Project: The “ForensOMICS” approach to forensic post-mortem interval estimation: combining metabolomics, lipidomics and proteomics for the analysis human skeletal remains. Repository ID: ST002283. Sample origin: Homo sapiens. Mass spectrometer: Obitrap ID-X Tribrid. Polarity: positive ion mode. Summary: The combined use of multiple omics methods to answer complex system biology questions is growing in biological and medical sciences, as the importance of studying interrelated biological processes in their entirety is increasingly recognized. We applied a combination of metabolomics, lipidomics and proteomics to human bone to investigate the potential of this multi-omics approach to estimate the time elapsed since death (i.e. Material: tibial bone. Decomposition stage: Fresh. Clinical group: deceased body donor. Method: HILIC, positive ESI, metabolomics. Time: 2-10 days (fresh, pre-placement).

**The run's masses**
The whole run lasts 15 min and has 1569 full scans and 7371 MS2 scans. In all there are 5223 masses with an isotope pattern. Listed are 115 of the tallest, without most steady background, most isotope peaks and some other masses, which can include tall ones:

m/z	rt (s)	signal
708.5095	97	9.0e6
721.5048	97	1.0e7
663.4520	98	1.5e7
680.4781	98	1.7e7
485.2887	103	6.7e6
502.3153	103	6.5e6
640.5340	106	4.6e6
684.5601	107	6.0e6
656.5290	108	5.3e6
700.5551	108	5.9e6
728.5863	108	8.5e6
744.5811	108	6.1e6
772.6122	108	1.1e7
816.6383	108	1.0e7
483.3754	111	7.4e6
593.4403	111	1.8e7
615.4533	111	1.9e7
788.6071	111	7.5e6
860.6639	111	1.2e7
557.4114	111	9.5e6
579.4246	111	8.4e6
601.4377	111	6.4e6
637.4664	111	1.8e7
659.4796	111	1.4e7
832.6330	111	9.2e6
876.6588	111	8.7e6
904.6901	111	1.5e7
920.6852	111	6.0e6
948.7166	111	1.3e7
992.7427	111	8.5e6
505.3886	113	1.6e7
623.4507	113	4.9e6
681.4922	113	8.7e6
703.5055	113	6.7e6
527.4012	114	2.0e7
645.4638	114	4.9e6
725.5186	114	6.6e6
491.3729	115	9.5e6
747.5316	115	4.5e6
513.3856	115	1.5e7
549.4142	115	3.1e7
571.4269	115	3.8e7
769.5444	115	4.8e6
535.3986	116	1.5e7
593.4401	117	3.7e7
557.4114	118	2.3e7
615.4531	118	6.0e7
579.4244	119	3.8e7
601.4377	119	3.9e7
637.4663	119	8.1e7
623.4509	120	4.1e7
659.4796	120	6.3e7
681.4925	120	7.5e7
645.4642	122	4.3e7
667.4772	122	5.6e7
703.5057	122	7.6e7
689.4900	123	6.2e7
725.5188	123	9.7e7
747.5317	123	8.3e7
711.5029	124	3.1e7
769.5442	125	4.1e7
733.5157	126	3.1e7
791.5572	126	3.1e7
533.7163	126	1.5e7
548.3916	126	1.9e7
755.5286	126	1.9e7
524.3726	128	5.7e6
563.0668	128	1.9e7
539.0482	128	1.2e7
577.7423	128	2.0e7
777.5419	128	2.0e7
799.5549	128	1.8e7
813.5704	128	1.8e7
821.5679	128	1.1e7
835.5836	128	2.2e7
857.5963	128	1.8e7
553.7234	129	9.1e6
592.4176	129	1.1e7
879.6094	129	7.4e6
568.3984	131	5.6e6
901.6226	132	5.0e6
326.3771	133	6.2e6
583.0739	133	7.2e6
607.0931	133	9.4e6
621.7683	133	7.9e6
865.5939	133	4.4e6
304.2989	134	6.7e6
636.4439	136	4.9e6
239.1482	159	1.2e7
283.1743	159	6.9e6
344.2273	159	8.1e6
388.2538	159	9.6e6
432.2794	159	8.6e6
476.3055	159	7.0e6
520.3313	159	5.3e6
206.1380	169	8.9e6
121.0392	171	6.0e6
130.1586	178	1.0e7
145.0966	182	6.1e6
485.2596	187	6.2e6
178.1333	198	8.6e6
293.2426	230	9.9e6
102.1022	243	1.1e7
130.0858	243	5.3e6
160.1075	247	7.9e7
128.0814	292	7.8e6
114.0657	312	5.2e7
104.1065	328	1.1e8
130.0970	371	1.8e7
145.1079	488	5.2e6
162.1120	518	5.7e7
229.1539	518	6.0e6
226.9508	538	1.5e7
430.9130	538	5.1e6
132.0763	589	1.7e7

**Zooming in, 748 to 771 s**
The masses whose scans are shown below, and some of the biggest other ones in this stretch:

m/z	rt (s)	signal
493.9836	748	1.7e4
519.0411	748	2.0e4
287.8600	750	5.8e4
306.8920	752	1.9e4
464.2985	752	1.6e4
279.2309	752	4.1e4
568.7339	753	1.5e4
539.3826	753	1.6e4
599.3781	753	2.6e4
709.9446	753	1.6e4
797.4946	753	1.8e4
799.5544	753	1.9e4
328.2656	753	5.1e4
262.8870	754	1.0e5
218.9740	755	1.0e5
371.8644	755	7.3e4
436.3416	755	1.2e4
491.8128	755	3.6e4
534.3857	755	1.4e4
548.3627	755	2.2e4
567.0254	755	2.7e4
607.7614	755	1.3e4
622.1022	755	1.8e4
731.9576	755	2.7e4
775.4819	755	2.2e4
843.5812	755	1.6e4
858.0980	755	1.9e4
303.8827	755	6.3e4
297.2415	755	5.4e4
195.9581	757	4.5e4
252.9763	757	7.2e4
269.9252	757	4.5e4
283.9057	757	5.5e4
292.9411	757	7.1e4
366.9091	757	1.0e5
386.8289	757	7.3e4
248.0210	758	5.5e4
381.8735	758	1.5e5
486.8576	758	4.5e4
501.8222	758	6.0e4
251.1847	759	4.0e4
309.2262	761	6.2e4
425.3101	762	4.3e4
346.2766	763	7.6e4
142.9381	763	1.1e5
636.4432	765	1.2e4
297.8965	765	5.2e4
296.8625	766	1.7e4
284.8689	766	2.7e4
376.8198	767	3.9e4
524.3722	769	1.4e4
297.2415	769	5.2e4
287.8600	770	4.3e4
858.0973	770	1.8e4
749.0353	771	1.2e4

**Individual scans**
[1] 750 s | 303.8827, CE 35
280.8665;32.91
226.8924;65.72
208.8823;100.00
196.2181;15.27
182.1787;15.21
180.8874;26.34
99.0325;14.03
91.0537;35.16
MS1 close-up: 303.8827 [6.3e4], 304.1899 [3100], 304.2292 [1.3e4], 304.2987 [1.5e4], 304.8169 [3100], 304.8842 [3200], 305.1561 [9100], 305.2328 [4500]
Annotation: Reads as inorganic or metal-containing ion.

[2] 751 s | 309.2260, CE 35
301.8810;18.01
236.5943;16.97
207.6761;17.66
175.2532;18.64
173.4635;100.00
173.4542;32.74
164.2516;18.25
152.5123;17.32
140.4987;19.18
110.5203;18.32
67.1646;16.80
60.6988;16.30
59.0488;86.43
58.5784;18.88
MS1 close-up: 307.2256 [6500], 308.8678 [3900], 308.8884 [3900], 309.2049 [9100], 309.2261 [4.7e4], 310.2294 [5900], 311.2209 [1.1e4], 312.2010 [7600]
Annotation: Best ion formula, uncertain: C15H33O6+. A better scan would help confirm this. Some main peaks are unassigned, so the spectrum may be mixed.

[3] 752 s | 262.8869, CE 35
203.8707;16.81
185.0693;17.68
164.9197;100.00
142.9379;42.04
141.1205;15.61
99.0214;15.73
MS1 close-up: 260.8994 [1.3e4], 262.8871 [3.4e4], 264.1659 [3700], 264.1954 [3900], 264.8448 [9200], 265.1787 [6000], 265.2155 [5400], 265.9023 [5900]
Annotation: Reads as inorganic or metal-containing ion.

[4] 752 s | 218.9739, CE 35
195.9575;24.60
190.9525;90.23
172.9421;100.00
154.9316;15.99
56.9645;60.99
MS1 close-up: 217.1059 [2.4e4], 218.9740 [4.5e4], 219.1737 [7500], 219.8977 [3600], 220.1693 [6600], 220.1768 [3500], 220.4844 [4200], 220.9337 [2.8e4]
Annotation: Reads as inorganic or metal-containing ion.

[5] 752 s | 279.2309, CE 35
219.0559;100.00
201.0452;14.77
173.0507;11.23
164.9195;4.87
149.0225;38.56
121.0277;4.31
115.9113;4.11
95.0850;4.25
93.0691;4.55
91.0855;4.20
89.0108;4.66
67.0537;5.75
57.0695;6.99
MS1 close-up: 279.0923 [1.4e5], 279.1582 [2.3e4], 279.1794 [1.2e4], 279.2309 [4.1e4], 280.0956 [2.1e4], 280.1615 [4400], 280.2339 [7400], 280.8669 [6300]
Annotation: The ion is C18H31O2+. A better scan would help confirm this. Some main peaks are unassigned, so the spectrum may be mixed. The spectrum may be mixed.

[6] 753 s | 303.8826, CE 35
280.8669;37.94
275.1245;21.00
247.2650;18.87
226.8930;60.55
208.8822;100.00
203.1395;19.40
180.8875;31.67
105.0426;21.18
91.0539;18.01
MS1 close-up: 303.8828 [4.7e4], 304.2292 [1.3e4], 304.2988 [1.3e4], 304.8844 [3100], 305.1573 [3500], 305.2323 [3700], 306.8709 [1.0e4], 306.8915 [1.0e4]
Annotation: Reads as inorganic or metal-containing ion.

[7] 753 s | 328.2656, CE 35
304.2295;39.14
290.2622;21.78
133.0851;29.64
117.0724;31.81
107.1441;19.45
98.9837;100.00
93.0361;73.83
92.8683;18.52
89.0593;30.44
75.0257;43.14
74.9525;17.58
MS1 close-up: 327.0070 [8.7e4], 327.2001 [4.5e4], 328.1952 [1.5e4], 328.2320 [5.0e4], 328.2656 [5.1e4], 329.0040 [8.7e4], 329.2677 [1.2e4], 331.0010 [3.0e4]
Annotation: No confident formula. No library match. The spectrum may be mixed.

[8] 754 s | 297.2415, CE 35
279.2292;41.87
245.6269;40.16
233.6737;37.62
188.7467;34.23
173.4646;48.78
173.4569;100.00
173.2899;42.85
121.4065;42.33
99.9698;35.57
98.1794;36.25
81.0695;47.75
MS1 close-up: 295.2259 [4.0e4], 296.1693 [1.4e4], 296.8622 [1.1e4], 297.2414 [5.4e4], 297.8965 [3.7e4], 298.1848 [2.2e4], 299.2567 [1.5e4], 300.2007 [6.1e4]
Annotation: Ion C18H33O3+, likely [M+H]+ of C18H32O3; structure open. Some main peaks are unassigned, so the spectrum may be mixed.

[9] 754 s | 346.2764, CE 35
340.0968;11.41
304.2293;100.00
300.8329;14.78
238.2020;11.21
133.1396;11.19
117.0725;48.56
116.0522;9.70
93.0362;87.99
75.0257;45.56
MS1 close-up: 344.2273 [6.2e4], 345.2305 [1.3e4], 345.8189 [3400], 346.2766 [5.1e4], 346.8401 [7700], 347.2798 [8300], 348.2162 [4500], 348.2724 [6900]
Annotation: Precursor loses C3H6 to 304.2293. Candidate ion formulas, none certain: C19H40NO2S+, score 0.80. If right, neutral C19H39NO2S, [M+H]+. Under C19H40NO2S+: assigned product ions: 304.2293 C16H34NO2S+, 117.0725 C6H13S+, 116.0522 C5H10NS+, 93.0362 C3H9OS+, 75.0257 C3H7S+. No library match.

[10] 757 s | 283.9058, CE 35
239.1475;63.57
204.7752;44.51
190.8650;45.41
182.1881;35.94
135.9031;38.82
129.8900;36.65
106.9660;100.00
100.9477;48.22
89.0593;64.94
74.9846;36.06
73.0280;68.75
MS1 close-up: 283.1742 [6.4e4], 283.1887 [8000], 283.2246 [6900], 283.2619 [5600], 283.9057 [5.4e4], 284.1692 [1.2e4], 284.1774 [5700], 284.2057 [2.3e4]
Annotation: Reads as inorganic or metal-containing ion.

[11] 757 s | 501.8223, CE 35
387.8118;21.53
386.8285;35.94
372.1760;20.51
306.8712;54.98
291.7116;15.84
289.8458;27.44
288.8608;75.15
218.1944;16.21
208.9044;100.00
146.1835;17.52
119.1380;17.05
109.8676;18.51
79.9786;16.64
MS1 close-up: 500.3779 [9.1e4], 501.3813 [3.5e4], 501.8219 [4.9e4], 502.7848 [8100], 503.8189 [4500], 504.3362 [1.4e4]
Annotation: Reads as inorganic or metal-containing ion.

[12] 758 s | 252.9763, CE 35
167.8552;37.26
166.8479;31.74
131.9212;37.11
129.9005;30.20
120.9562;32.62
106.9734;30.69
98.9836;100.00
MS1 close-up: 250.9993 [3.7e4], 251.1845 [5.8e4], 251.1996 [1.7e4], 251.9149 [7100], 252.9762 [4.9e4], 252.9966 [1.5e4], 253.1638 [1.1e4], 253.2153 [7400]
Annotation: Reads as inorganic or metal-containing ion.

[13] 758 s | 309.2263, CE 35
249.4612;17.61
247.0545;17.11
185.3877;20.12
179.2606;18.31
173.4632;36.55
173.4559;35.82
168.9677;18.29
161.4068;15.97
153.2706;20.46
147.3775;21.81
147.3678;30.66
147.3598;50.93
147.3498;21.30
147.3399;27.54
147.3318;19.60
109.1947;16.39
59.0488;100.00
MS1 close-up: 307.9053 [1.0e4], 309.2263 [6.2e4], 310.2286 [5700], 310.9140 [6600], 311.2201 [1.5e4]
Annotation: [M+H]+ of C15H32O6; best candidate, uncertain: PPG (5), CC(O)COC(C)COC(C)COC(C)COC(C)CO. Some main peaks are unassigned, so the spectrum may be mixed.

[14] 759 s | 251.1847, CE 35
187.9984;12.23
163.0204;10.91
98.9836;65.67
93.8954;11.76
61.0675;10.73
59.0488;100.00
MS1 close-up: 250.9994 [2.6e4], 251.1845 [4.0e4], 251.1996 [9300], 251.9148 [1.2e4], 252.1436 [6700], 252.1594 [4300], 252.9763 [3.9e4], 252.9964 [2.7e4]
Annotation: The ion is C12H27O5+. A better scan would help confirm this. Some main peaks are unassigned, so the spectrum may be mixed.

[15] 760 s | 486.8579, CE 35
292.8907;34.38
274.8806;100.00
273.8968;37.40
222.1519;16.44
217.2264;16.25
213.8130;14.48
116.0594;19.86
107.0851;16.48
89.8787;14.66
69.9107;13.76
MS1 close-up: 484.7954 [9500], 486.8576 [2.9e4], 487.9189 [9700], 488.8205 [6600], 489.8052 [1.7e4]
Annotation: Reads as inorganic or metal-containing ion.

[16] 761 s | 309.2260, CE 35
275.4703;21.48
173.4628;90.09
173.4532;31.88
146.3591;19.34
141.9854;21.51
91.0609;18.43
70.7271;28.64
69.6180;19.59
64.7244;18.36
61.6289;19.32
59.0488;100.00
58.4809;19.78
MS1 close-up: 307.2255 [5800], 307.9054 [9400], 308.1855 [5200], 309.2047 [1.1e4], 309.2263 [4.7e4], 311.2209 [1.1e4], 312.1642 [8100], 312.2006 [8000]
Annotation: [M+H]+ of C15H32O6; best candidate, uncertain: PPG (5), CC(O)COC(C)COC(C)COC(C)COC(C)CO. Some main peaks are unassigned, so the spectrum may be mixed.

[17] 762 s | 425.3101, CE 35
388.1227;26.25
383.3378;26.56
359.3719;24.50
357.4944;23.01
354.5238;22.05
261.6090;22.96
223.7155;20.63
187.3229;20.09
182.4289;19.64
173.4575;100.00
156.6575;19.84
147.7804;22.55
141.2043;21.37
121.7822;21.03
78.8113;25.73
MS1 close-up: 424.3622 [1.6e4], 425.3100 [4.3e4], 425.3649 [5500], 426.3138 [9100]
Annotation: Best ion formula, uncertain: C21H45O8+. A better scan would help confirm this. Some main peaks are unassigned, so the spectrum may be mixed.

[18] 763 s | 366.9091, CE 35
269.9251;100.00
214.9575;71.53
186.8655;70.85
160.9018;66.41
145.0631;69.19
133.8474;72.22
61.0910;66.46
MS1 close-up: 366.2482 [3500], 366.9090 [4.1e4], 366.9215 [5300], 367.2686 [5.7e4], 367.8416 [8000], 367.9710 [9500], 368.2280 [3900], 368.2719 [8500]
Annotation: Reads as inorganic or metal-containing ion. The spectrum may be mixed.

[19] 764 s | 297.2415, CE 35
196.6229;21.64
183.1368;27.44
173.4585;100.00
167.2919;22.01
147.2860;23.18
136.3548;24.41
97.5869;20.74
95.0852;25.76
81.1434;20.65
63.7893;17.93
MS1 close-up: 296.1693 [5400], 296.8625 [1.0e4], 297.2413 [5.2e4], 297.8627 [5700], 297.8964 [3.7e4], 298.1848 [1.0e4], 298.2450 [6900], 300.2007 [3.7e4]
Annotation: The ion is C18H33O3+. A better scan would help confirm this. Some main peaks are unassigned, so the spectrum may be mixed.

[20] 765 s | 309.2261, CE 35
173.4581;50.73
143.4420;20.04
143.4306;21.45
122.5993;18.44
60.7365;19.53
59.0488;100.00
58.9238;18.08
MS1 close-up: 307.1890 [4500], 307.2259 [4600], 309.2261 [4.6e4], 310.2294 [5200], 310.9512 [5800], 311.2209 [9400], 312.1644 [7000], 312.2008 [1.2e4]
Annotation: The ion is C15H33O6+. A better scan would help confirm this. Some main peaks are unassigned, so the spectrum may be mixed.

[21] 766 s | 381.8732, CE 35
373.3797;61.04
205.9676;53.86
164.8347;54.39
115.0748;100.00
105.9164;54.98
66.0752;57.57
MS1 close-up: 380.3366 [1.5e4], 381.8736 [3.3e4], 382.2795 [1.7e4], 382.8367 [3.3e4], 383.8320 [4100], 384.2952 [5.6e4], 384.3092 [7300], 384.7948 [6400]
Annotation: Reads as inorganic or metal-containing ion. A better scan would help confirm this.

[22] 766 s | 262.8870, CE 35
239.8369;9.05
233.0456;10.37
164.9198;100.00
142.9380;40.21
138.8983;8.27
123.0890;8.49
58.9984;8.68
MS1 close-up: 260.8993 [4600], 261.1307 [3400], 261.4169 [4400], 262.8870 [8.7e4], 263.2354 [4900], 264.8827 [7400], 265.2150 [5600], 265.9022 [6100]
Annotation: Reads as inorganic or metal-containing ion.

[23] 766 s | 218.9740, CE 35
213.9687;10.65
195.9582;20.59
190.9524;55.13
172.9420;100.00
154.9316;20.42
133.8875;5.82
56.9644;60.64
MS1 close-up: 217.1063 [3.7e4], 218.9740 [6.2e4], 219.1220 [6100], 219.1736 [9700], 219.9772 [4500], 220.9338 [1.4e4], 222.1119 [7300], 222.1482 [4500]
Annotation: Reads as inorganic or metal-containing ion.

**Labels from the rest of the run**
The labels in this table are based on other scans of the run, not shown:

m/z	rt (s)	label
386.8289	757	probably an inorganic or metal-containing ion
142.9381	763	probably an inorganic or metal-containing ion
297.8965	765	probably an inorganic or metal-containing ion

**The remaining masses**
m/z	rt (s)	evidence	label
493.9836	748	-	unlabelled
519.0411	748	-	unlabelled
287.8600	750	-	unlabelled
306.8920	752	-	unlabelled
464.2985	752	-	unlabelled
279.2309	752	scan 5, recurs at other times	probably C18H31O2+ (the spectrum may be mixed) (perhaps background, or a peak's tail)
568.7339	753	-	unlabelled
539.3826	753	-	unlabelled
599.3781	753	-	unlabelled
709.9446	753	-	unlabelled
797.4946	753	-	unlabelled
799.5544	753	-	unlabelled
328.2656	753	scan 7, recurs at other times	unlabelled (perhaps background, or a peak's tail)
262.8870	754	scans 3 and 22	probably an inorganic or metal-containing ion
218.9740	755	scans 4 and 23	probably an inorganic or metal-containing ion
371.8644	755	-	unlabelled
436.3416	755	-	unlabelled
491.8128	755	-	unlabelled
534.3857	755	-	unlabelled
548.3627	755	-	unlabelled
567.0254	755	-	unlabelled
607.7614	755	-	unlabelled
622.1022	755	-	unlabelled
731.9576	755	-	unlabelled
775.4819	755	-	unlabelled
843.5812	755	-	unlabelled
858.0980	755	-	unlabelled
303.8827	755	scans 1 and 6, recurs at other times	probably an inorganic or metal-containing ion (perhaps background, or a peak's tail)
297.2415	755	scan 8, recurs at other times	probably C18H32O3 [M+H]+ (the spectrum may be mixed) (perhaps background, or a peak's tail)
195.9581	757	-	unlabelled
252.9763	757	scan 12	probably an inorganic or metal-containing ion
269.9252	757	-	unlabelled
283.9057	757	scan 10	probably an inorganic or metal-containing ion
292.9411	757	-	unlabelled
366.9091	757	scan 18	probably an inorganic or metal-containing ion
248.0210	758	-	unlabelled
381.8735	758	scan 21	probably an inorganic or metal-containing ion
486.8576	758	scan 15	probably an inorganic or metal-containing ion
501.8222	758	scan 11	probably an inorganic or metal-containing ion
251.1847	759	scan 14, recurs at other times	probably C12H27O5+ (the spectrum may be mixed) (perhaps background, or a peak's tail)
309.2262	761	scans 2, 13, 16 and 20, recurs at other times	tentatively PPG (5), C15H32O6 [M+H]+ (the spectrum may be mixed), usually a lab contaminant (perhaps background, or a peak's tail)
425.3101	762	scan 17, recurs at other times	tentatively C21H45O8+ (the spectrum may be mixed) (perhaps background, or a peak's tail)
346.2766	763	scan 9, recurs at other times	unlabelled (perhaps background, or a peak's tail)
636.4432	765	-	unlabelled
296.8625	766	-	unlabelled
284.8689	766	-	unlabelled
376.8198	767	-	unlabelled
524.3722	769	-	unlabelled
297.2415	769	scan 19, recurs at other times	probably C18H33O3+ (the spectrum may be mixed) (perhaps background, or a peak's tail)
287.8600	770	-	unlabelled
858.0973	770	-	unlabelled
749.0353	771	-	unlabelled